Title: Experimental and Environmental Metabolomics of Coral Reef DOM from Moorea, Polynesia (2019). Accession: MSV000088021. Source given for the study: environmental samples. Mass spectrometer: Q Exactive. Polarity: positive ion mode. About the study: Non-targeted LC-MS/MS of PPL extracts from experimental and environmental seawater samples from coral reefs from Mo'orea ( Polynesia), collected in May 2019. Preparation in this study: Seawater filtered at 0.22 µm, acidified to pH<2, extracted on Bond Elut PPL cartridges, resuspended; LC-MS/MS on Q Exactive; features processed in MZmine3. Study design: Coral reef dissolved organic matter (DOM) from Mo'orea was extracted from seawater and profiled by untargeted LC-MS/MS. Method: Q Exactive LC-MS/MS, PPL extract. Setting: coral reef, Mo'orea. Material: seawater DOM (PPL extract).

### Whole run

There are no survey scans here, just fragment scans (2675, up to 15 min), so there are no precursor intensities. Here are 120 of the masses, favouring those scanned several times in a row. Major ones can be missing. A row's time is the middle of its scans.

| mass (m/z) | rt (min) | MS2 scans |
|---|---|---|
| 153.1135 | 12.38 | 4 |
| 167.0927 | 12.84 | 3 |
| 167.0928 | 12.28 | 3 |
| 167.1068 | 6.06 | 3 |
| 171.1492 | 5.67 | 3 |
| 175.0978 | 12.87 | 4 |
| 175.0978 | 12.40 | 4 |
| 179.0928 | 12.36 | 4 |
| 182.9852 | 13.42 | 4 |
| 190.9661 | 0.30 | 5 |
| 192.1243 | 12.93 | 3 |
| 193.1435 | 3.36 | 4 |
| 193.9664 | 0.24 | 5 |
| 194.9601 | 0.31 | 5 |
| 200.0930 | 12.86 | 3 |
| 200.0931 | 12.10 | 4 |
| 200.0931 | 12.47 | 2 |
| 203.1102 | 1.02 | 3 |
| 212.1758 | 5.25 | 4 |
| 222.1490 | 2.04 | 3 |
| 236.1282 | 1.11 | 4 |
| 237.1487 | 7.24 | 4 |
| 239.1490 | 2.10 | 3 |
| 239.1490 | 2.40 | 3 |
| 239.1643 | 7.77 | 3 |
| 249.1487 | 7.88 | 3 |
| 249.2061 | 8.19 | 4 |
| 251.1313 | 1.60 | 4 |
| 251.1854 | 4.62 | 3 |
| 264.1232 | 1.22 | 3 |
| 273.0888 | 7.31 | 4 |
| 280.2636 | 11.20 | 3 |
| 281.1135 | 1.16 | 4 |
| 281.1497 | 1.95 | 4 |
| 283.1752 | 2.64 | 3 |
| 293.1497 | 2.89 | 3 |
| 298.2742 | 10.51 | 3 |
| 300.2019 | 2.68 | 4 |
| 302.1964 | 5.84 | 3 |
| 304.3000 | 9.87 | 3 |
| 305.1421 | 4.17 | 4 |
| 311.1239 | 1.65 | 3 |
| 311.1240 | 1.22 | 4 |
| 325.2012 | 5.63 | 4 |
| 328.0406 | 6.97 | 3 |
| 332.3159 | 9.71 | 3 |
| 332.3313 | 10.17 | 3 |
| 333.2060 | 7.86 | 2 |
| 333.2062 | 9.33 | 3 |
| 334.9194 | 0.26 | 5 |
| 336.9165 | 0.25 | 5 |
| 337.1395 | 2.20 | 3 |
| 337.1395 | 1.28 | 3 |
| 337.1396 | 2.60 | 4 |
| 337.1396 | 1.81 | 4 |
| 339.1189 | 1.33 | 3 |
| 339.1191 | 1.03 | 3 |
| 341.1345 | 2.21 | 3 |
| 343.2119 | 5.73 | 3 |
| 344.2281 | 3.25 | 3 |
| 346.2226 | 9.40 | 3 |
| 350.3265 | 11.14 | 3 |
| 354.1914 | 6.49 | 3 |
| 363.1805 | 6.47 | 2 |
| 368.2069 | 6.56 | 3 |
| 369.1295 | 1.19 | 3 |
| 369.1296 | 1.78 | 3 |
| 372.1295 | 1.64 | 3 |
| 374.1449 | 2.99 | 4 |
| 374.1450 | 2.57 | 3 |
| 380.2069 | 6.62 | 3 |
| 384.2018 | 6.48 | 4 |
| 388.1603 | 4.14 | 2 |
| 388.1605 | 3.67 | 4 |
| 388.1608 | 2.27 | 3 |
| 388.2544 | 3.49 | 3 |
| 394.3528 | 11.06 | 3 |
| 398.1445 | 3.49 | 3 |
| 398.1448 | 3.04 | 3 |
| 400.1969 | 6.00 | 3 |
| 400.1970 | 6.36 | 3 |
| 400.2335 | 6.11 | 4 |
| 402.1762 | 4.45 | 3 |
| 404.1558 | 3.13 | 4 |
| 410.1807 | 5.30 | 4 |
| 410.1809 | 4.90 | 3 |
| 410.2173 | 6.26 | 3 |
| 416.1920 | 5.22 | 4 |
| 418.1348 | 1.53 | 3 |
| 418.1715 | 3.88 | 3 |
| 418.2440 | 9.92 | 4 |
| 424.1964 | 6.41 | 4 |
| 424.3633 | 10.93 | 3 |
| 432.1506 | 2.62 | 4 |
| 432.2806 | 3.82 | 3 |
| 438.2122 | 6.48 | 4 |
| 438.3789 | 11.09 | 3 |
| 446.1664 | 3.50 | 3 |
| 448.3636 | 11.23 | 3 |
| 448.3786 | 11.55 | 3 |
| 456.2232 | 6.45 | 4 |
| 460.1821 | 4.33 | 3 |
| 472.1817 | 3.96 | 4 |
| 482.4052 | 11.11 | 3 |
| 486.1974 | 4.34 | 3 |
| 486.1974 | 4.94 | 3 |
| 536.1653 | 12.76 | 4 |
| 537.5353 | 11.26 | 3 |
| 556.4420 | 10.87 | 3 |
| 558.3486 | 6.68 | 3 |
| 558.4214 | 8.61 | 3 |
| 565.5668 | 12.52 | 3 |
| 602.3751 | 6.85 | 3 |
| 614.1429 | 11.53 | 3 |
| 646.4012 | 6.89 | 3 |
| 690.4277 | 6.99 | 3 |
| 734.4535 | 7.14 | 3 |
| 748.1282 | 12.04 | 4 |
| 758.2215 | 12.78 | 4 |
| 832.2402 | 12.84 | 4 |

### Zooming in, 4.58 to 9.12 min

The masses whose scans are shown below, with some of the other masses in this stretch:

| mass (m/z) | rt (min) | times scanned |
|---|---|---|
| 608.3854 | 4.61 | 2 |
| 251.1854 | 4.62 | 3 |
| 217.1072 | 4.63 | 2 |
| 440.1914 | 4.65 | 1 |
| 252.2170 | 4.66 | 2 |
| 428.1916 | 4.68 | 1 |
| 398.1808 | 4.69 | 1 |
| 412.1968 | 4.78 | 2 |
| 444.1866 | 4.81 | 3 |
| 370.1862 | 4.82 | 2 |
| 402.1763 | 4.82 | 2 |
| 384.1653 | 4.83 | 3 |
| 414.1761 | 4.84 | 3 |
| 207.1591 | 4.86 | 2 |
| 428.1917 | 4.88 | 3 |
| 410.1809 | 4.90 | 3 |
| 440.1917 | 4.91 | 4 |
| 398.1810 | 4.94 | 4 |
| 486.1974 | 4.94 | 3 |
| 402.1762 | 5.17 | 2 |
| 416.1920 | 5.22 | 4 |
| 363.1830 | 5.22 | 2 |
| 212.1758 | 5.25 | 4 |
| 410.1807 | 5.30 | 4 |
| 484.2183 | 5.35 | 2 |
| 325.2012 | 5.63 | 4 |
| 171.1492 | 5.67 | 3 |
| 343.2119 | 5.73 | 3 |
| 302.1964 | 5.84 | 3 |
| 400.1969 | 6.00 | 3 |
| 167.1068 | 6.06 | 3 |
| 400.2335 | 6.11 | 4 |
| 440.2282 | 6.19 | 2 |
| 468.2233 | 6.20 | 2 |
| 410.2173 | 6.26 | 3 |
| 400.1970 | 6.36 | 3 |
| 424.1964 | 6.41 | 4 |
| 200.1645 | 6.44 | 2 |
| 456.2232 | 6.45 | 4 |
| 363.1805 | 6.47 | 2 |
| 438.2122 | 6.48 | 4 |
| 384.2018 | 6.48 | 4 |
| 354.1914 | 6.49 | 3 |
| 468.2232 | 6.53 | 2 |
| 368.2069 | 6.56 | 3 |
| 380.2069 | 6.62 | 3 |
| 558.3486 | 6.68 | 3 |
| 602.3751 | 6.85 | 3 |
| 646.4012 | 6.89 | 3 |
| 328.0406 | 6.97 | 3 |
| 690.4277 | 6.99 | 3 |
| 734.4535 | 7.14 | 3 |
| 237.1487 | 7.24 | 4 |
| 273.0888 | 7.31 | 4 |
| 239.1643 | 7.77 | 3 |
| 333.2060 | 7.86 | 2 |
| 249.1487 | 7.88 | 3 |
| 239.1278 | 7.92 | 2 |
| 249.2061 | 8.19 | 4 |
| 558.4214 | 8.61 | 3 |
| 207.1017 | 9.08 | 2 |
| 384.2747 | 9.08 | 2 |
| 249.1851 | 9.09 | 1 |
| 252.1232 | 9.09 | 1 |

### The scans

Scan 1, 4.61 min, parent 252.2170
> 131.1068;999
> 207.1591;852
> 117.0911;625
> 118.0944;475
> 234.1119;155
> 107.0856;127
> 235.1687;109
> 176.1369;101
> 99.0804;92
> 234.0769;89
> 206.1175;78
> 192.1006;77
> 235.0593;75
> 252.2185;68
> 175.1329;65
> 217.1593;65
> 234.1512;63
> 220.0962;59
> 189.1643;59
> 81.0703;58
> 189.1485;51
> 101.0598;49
Likely formula C12H26O4 ([M+NH4]+, ion C12H30NO4+).
Peak formulas, by exact mass:
- 252.2185 C12H30NO4+ precursor
- 207.1591 C10H23O4+
- 189.1485 C10H21O3+
- 175.1329 C9H19O3+
- 131.1068 C7H15O2+
- 117.0911 C6H13O2+
- 107.0856 C8H11+
- 101.0598 C5H9O2+
- 99.0804 C6H11O+
- 81.0703 C6H9+

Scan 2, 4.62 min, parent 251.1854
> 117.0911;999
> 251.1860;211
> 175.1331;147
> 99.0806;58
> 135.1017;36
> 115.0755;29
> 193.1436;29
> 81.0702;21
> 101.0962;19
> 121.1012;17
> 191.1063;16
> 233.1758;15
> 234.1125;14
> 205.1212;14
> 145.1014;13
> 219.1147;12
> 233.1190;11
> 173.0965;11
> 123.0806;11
Likely formula C12H26O5 ([M+H]+, ion C12H27O5+). Likely class: Organooxygen compounds.
Peak formulas, by exact mass:
- 251.1860 C12H27O5+ precursor
- 175.1331 C9H19O3+
- 117.0911 C6H13O2+
- 99.0806 C6H11O+
Structure candidates for C12H26O5 [M+H]+, most likely first:
- CC(O)COCC(C)OC(C)COCC(C)O: 29%
- Tetrapropylene glycol, CC(O)COC(C)COC(C)COC(C)CO: 18%
- CC(O)COC(C)COCC(C)OCC(C)O: 17%
- 1-[2-[2-(2-hydroxypropoxy)propoxy]propoxy]propan-2-ol, CC(O)COCC(C)OCC(C)OCC(C)O: 9%
- 3-[3-[3-(3-hydroxypropoxy)propoxy]propoxy]propan-1-ol, OCCCOCCCOCCCOCCCO: 9%
- other: 18%

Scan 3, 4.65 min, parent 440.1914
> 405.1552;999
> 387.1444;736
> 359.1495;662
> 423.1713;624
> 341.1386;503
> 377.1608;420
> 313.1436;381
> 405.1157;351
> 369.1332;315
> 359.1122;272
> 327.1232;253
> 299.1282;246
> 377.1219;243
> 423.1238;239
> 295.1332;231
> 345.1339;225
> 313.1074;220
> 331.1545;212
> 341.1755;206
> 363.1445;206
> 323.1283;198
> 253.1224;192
Likely formula C21H26O9 ([M+NH4]+, ion C21H30NO9+).
Peak formulas, by exact mass:
- 405.1552 C21H25O8+
- 387.1444 C21H23O7+
- 377.1608 C20H25O7+
- 369.1332 C21H21O6+
- 363.1445 C19H23O7+
- 359.1495 C20H23O6+
- 359.1122 C19H19O7+
- 345.1339 C19H21O6+
- 341.1386 C20H21O5+
- 331.1545 C19H23O5+
- 327.1232 C19H19O5+
- 323.1283 C20H19O4+
- 313.1436 C19H21O4+
- 313.1074 C18H17O5+
- 299.1282 C18H19O4+
- 295.1332 C19H19O3+

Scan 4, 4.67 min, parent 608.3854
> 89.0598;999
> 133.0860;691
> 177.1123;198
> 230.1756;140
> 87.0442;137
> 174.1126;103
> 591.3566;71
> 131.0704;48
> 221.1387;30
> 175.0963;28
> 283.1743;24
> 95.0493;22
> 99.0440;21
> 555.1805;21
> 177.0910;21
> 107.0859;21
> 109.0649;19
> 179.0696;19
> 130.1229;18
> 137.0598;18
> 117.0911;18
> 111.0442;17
Tentative: HO-PEG13-OH (C26H54O14, [M+NH4]+), OCCOCCOCCOCCOCCOCCOCCOCCOCCOCCOCCOCCOCCO, or a close isomer.
Peak formulas, by exact mass:
- 221.1387 C10H21O5+
- 177.1123 C8H17O4+
- 133.0860 C6H13O3+
- 117.0911 C6H13O2+
- 89.0598 C4H9O2+
- 87.0442 C4H7O2+

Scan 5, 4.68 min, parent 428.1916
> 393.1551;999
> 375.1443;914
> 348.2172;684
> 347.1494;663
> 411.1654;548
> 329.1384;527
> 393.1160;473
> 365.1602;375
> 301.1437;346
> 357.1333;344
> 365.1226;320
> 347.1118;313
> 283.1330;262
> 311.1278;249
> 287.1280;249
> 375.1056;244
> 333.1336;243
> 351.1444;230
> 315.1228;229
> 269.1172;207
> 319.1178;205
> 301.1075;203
Composition C20H30NO9+; not identified further.
Peak formulas, by exact mass:
- 411.1654 C20H27O9+
- 393.1551 C20H25O8+
- 375.1443 C20H23O7+
- 365.1602 C19H25O7+
- 365.1226 C18H21O8+
- 357.1333 C20H21O6+
- 351.1444 C18H23O7+
- 347.1494 C19H23O6+
- 333.1336 C18H21O6+
- 329.1384 C19H21O5+
- 319.1178 C17H19O6+
- 315.1228 C18H19O5+
- 311.1278 C19H19O4+
- 301.1437 C18H21O4+
- 301.1075 C17H17O5+
- 287.1280 C17H19O4+
- 283.1330 C18H19O3+
- 269.1172 C17H17O3+

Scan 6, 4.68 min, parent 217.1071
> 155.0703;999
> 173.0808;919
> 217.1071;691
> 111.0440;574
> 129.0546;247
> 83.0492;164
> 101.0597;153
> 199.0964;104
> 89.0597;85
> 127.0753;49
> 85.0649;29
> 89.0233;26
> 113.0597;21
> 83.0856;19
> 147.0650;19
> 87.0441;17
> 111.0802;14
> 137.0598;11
Composition C10H17O5+; not identified further.
Peak formulas, by exact mass:
- 217.1071 C10H17O5+ precursor
- 199.0964 C10H15O4+
- 173.0808 C8H13O4+
- 155.0703 C8H11O3+
- 129.0546 C6H9O3+
- 127.0753 C7H11O2+
- 111.0440 C6H7O2+
- 101.0597 C5H9O2+
- 89.0597 C4H9O2+
- 83.0492 C5H7O+

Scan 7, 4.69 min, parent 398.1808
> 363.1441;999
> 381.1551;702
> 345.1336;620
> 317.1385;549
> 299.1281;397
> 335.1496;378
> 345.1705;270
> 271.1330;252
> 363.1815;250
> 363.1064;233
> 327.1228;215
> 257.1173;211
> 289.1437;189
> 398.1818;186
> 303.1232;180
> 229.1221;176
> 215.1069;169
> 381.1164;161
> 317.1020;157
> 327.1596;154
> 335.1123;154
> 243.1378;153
Likely formula C19H24O8 ([M+NH4]+, ion C19H28NO8+).
Peak formulas, by exact mass:
- 398.1818 C19H28NO8+ precursor
- 381.1551 C19H25O8+
- 363.1441 C19H23O7+
- 345.1336 C19H21O6+
- 335.1496 C18H23O6+
- 335.1123 C17H19O7+
- 327.1228 C19H19O5+
- 317.1385 C18H21O5+
- 317.1020 C17H17O6+
- 303.1232 C17H19O5+
- 299.1281 C18H19O4+
- 289.1437 C17H21O4+
- 271.1330 C17H19O3+
- 257.1173 C16H17O3+
- 243.1378 C16H19O2+
- 229.1221 C15H17O2+
- 215.1069 C14H15O2+

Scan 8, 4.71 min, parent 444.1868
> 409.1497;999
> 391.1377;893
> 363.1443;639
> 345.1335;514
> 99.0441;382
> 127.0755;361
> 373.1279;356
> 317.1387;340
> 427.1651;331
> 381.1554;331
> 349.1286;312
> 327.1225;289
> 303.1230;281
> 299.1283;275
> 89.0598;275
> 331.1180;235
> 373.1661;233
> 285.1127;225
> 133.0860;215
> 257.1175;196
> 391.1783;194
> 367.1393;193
Likely formula C20H26O10 ([M+NH4]+, ion C20H30NO10+).
Peak formulas, by exact mass:
- 409.1497 C20H25O9+
- 381.1554 C19H25O8+
- 373.1279 C20H21O7+
- 367.1393 C18H23O8+
- 363.1443 C19H23O7+
- 349.1286 C18H21O7+
- 345.1335 C19H21O6+
- 331.1180 C18H19O6+
- 327.1225 C19H19O5+
- 317.1387 C18H21O5+
- 303.1230 C17H19O5+
- 299.1283 C18H19O4+
- 285.1127 C17H17O4+
- 133.0860 C6H13O3+
- 127.0755 C7H11O2+
- 99.0441 C5H7O2+
- 89.0598 C4H9O2+

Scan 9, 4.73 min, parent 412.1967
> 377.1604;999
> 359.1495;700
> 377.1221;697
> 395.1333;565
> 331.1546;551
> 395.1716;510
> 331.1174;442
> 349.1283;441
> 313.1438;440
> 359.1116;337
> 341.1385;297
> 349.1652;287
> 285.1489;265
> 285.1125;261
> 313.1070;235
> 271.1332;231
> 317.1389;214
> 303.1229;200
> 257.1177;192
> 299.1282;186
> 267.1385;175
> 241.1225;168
Likely formula C20H26O8 ([M+NH4]+, ion C20H30NO8+).
Peak formulas, by exact mass:
- 377.1604 C20H25O7+
- 359.1495 C20H23O6+
- 349.1652 C19H25O6+
- 349.1283 C18H21O7+
- 341.1385 C20H21O5+
- 331.1546 C19H23O5+
- 331.1174 C18H19O6+
- 317.1389 C18H21O5+
- 313.1438 C19H21O4+
- 313.1070 C18H17O5+
- 303.1229 C17H19O5+
- 299.1282 C18H19O4+
- 285.1489 C18H21O3+
- 285.1125 C17H17O4+
- 271.1332 C17H19O3+
- 267.1385 C18H19O2+

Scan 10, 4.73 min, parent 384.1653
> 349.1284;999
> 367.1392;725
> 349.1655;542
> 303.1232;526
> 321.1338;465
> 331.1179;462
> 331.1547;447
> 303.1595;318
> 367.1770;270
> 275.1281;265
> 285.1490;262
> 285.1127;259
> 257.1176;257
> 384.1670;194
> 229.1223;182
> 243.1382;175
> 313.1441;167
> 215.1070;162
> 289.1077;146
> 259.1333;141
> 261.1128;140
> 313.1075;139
Likely formula C18H22O8 ([M+NH4]+, ion C18H26NO8+).
Peak formulas, by exact mass:
- 384.1670 C18H26NO8+ precursor
- 367.1392 C18H23O8+
- 349.1284 C18H21O7+
- 331.1179 C18H19O6+
- 321.1338 C17H21O6+
- 313.1075 C18H17O5+
- 303.1232 C17H19O5+
- 289.1077 C16H17O5+
- 285.1127 C17H17O4+
- 275.1281 C16H19O4+
- 261.1128 C15H17O4+
- 259.1333 C16H19O3+
- 257.1176 C16H17O3+
- 243.1382 C16H19O2+
- 229.1223 C15H17O2+
- 215.1070 C14H15O2+

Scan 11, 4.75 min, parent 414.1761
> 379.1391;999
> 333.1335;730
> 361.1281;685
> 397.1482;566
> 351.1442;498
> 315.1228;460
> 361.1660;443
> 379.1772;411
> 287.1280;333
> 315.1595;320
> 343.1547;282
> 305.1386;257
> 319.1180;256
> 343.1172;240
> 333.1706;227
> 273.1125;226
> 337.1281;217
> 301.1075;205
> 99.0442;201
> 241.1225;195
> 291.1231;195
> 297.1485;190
Likely formula C19H24O9 ([M+NH4]+, ion C19H28NO9+).
Peak formulas, by exact mass:
- 379.1391 C19H23O8+
- 361.1281 C19H21O7+
- 351.1442 C18H23O7+
- 343.1172 C19H19O6+
- 337.1281 C17H21O7+
- 333.1335 C18H21O6+
- 319.1180 C17H19O6+
- 315.1228 C18H19O5+
- 305.1386 C17H21O5+
- 301.1075 C17H17O5+
- 291.1231 C16H19O5+
- 287.1280 C17H19O4+
- 273.1125 C16H17O4+
- 241.1225 C16H17O2+
- 99.0442 C5H7O2+

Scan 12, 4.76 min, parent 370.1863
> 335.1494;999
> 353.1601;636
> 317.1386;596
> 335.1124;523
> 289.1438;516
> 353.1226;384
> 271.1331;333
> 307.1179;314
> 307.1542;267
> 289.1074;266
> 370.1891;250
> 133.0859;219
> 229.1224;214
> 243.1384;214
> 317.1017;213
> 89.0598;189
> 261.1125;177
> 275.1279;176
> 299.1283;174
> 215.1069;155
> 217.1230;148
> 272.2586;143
Likely formula C18H24O7 ([M+NH4]+, ion C18H28NO7+).
Peak formulas, by exact mass:
- 370.1891 C18H28NO7+ precursor
- 353.1601 C18H25O7+
- 335.1494 C18H23O6+
- 317.1386 C18H21O5+
- 307.1542 C17H23O5+
- 307.1179 C16H19O6+
- 299.1283 C18H19O4+
- 289.1438 C17H21O4+
- 289.1074 C16H17O5+
- 275.1279 C16H19O4+
- 271.1331 C17H19O3+
- 261.1125 C15H17O4+
- 243.1384 C16H19O2+
- 229.1224 C15H17O2+
- 217.1230 C14H17O2+
- 133.0859 C6H13O3+
- 89.0598 C4H9O2+

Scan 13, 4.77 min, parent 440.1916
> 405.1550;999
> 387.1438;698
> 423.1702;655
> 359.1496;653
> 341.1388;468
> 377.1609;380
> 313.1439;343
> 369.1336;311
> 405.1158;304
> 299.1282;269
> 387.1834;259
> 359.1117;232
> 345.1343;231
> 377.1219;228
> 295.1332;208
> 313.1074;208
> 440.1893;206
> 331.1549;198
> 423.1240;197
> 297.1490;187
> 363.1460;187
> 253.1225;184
Likely formula C21H26O9 ([M+NH4]+, ion C21H30NO9+).
Peak formulas, by exact mass:
- 440.1893 C21H30NO9+ precursor
- 405.1550 C21H25O8+
- 387.1438 C21H23O7+
- 377.1609 C20H25O7+
- 369.1336 C21H21O6+
- 359.1496 C20H23O6+
- 345.1343 C19H21O6+
- 341.1388 C20H21O5+
- 331.1549 C19H23O5+
- 313.1439 C19H21O4+
- 313.1074 C18H17O5+
- 299.1282 C18H19O4+
- 297.1490 C19H21O3+
- 295.1332 C19H19O3+

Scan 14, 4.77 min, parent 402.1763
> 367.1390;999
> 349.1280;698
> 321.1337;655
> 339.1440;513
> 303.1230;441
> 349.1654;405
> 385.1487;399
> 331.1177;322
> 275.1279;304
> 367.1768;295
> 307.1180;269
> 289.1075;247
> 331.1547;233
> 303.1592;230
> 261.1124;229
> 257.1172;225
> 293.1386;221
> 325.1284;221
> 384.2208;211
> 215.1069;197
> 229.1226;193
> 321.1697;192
Likely formula C18H24O9 ([M+NH4]+, ion C18H28NO9+).
Peak formulas, by exact mass:
- 385.1487 C18H25O9+
- 367.1390 C18H23O8+
- 349.1280 C18H21O7+
- 339.1440 C17H23O7+
- 331.1177 C18H19O6+
- 325.1284 C16H21O7+
- 321.1337 C17H21O6+
- 307.1180 C16H19O6+
- 303.1230 C17H19O5+
- 293.1386 C16H21O5+
- 289.1075 C16H17O5+
- 275.1279 C16H19O4+
- 261.1124 C15H17O4+
- 257.1172 C16H17O3+
- 229.1226 C15H17O2+
- 215.1069 C14H15O2+

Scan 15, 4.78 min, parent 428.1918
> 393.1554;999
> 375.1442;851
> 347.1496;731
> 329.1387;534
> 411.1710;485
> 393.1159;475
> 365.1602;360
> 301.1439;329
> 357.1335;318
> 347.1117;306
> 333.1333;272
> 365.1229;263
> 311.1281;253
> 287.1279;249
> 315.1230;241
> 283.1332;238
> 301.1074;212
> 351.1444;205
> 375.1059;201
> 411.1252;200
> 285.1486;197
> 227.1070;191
Likely formula C20H26O9 ([M+NH4]+, ion C20H30NO9+).
Peak formulas, by exact mass:
- 393.1554 C20H25O8+
- 375.1442 C20H23O7+
- 365.1602 C19H25O7+
- 365.1229 C18H21O8+
- 357.1335 C20H21O6+
- 351.1444 C18H23O7+
- 347.1496 C19H23O6+
- 333.1333 C18H21O6+
- 329.1387 C19H21O5+
- 315.1230 C18H19O5+
- 311.1281 C19H19O4+
- 301.1439 C18H21O4+
- 301.1074 C17H17O5+
- 287.1279 C17H19O4+
- 285.1486 C18H21O3+
- 283.1332 C18H19O3+
- 227.1070 C15H15O2+

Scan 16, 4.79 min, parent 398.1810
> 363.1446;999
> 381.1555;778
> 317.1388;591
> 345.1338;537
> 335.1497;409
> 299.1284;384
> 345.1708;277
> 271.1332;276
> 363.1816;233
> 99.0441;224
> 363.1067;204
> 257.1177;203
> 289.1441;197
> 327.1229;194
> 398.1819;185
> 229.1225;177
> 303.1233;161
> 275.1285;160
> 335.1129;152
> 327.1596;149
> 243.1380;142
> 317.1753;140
Likely formula C19H24O8 ([M+NH4]+, ion C19H28NO8+).
Peak formulas, by exact mass:
- 398.1819 C19H28NO8+ precursor
- 381.1555 C19H25O8+
- 363.1446 C19H23O7+
- 345.1338 C19H21O6+
- 335.1497 C18H23O6+
- 335.1129 C17H19O7+
- 327.1229 C19H19O5+
- 317.1388 C18H21O5+
- 303.1233 C17H19O5+
- 299.1284 C18H19O4+
- 289.1441 C17H21O4+
- 275.1285 C16H19O4+
- 271.1332 C17H19O3+
- 257.1177 C16H17O3+
- 243.1380 C16H19O2+
- 229.1225 C15H17O2+
- 99.0441 C5H7O2+

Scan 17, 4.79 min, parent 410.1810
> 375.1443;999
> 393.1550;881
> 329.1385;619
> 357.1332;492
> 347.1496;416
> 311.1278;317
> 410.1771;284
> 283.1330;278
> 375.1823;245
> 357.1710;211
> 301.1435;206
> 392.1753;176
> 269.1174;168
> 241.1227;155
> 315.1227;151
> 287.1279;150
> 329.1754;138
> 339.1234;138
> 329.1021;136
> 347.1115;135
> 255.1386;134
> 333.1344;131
Likely formula C20H24O8 ([M+NH4]+, ion C20H28NO8+).
Peak formulas, by exact mass:
- 410.1771 C20H28NO8+ precursor
- 393.1550 C20H25O8+
- 375.1443 C20H23O7+
- 357.1332 C20H21O6+
- 347.1496 C19H23O6+
- 339.1234 C20H19O5+
- 333.1344 C18H21O6+
- 329.1385 C19H21O5+
- 329.1021 C18H17O6+
- 315.1227 C18H19O5+
- 311.1278 C19H19O4+
- 301.1435 C18H21O4+
- 287.1279 C17H19O4+
- 283.1330 C18H19O3+
- 269.1174 C17H17O3+
- 255.1386 C17H19O2+
- 241.1227 C16H17O2+

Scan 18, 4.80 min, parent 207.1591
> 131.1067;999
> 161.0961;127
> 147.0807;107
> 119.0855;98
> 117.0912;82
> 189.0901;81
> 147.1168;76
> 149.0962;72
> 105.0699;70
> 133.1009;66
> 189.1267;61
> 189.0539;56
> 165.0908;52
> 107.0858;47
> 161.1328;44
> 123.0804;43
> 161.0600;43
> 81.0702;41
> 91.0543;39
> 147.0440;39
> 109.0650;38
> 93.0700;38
Likely formula C10H22O4 ([M+H]+, ion C10H23O4+).
Peak formulas, by exact mass:
- 131.1067 C7H15O2+
- 123.0804 C8H11O+
- 119.0855 C9H11+
- 117.0912 C6H13O2+
- 107.0858 C8H11+
- 105.0699 C8H9+
- 81.0702 C6H9+

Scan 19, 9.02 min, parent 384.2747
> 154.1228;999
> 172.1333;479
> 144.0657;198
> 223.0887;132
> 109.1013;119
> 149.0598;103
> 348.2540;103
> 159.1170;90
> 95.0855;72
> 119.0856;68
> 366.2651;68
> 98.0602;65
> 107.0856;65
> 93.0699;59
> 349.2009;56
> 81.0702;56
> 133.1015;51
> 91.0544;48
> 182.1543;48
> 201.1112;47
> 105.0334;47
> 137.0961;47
Likely formula C21H37NO5 ([M+H]+, ion C21H38NO5+).
Peak formulas, by exact mass:
- 366.2651 C21H36NO4+
- 348.2540 C21H34NO3+
- 182.1543 C11H20NO+
- 172.1333 C9H18NO2+
- 159.1170 C12H15+
- 154.1228 C9H16NO+
- 149.0598 C9H9O2+
- 144.0657 C6H10NO3+
- 137.0961 C9H13O+
- 133.1015 C10H13+
- 119.0856 C9H11+
- 109.1013 C8H13+
- 107.0856 C8H11+
- 105.0334 C7H5O+
- 98.0602 C5H8NO+
- 95.0855 C7H11+
- 93.0699 C7H9+
- 91.0544 C7H7+
- 81.0702 C6H9+
Structure candidates for C21H37NO5 [M+H]+, most likely first:
- O=C(O)CCCCCCCCCCC(=O)NCC1(CC(=O)O)CCCCC1 (in silico): 19%
- other: 81%

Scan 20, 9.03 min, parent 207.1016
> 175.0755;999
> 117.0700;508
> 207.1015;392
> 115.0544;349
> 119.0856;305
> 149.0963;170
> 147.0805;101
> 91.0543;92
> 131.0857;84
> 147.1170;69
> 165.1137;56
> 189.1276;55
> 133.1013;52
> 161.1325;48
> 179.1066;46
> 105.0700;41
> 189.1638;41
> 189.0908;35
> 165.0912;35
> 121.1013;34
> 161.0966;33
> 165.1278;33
Composition C12H15O3+; not identified further.
Peak formulas, by exact mass:
- 207.1015 C12H15O3+ precursor
- 179.1066 C11H15O2+
- 175.0755 C11H11O2+
- 149.0963 C10H13O+
- 147.0805 C10H11O+
- 133.1013 C10H13+
- 131.0857 C10H11+
- 119.0856 C9H11+
- 117.0700 C9H9+
- 115.0544 C9H7+
- 105.0700 C8H9+
- 91.0543 C7H7+

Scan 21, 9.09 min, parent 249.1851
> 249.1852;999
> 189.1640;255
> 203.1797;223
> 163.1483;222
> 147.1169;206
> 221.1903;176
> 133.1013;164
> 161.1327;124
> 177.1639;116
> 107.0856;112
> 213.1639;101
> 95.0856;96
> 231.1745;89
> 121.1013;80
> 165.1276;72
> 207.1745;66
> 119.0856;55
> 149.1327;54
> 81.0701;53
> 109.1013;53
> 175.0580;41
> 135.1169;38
Composition C16H25O2+; not identified further.
Peak formulas, by exact mass:
- 249.1852 C16H25O2+ precursor
- 231.1745 C16H23O+
- 221.1903 C15H25O+
- 213.1639 C16H21+
- 207.1745 C14H23O+
- 203.1797 C15H23+
- 189.1640 C14H21+
- 177.1639 C13H21+
- 165.1276 C11H17O+
- 163.1483 C12H19+
- 161.1327 C12H17+
- 149.1327 C11H17+
- 147.1169 C11H15+
- 135.1169 C10H15+
- 133.1013 C10H13+
- 121.1013 C9H13+
- 119.0856 C9H11+
- 109.1013 C8H13+
- 107.0856 C8H11+
- 95.0856 C7H11+
- 81.0701 C6H9+

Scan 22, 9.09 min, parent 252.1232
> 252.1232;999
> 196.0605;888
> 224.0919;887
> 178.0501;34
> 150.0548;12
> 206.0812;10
Composition C13H18NO4+; not identified further.
Peak formulas, by exact mass:
- 252.1232 C13H18NO4+ precursor
- 224.0919 C11H14NO4+
- 196.0605 C9H10NO4+

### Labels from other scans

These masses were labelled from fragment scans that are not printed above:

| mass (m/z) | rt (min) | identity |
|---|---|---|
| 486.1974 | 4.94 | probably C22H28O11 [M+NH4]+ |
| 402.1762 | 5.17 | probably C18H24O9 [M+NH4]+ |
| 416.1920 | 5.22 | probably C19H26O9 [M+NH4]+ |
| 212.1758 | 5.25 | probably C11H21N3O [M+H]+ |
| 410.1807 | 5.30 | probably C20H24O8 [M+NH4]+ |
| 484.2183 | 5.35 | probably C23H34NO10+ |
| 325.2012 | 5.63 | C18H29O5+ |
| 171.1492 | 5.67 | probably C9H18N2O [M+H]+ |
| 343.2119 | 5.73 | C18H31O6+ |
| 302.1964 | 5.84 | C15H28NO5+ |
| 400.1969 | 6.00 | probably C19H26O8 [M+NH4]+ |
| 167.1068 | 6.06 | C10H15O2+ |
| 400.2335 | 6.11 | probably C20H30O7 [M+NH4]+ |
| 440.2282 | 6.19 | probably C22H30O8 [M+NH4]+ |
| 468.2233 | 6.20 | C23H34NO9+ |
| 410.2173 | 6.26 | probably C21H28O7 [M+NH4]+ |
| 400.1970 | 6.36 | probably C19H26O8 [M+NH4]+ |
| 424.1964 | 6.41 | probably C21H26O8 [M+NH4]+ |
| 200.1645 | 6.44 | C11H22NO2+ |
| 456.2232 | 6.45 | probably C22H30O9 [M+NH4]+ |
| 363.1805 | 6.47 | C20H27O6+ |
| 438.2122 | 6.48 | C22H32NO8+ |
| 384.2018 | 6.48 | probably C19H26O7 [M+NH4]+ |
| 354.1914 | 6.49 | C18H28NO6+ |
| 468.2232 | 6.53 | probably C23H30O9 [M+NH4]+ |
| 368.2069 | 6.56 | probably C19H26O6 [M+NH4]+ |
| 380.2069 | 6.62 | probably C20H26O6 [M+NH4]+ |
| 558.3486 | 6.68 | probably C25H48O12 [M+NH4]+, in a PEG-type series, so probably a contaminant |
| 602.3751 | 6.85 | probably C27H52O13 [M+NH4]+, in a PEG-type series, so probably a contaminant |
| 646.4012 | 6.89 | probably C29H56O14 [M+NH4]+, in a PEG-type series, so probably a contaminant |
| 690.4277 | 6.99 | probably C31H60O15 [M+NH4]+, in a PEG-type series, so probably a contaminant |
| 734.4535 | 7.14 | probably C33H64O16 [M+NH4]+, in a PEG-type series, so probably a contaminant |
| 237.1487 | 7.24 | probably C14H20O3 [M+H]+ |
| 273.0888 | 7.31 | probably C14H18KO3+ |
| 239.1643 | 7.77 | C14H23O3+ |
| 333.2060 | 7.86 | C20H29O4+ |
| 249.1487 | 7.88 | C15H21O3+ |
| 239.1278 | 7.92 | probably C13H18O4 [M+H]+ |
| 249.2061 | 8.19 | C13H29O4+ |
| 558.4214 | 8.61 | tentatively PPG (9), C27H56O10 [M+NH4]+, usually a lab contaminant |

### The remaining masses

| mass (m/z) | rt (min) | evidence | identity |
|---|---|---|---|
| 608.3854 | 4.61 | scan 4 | tentatively HO-PEG13-OH or an isomer, C26H54O14 [M+NH4]+, usually a lab contaminant |
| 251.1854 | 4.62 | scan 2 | probably C12H26O5 [M+H]+ |
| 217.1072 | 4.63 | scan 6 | C10H17O5+ |
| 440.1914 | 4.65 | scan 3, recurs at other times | probably C21H26O9 [M+NH4]+ (perhaps background, or a peak's tail) |
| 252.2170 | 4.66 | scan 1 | probably C12H26O4 [M+NH4]+ |
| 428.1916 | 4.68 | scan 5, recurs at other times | C20H30NO9+ (perhaps background, or a peak's tail) |
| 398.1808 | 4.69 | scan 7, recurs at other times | probably C19H24O8 [M+NH4]+ (perhaps background, or a peak's tail) |
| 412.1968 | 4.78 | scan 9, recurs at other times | probably C20H26O8 [M+NH4]+ (perhaps background, or a peak's tail) |
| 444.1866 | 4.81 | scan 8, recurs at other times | probably C20H26O10 [M+NH4]+ (perhaps background, or a peak's tail) |
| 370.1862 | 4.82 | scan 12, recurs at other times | probably C18H24O7 [M+NH4]+ (perhaps background, or a peak's tail) |
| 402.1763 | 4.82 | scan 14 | probably C18H24O9 [M+NH4]+ |
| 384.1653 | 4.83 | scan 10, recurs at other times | probably C18H22O8 [M+NH4]+ (perhaps background, or a peak's tail) |
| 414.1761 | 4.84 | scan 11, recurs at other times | probably C19H24O9 [M+NH4]+ (perhaps background, or a peak's tail) |
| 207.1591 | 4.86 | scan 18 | probably C10H22O4 [M+H]+ |
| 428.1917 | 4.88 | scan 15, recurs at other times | probably C20H26O9 [M+NH4]+ (perhaps background, or a peak's tail) |
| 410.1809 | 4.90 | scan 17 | probably C20H24O8 [M+NH4]+ |
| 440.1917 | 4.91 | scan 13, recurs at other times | probably C21H26O9 [M+NH4]+ (perhaps background, or a peak's tail) |
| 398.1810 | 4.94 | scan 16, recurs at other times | probably C19H24O8 [M+NH4]+ (perhaps background, or a peak's tail) |
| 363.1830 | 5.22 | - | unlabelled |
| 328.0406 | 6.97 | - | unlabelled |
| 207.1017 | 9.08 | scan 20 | C12H15O3+ |
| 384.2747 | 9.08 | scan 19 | probably C21H37NO5 [M+H]+ |
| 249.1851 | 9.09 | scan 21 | C16H25O2+ |
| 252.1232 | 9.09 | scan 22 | C13H18NO4+ |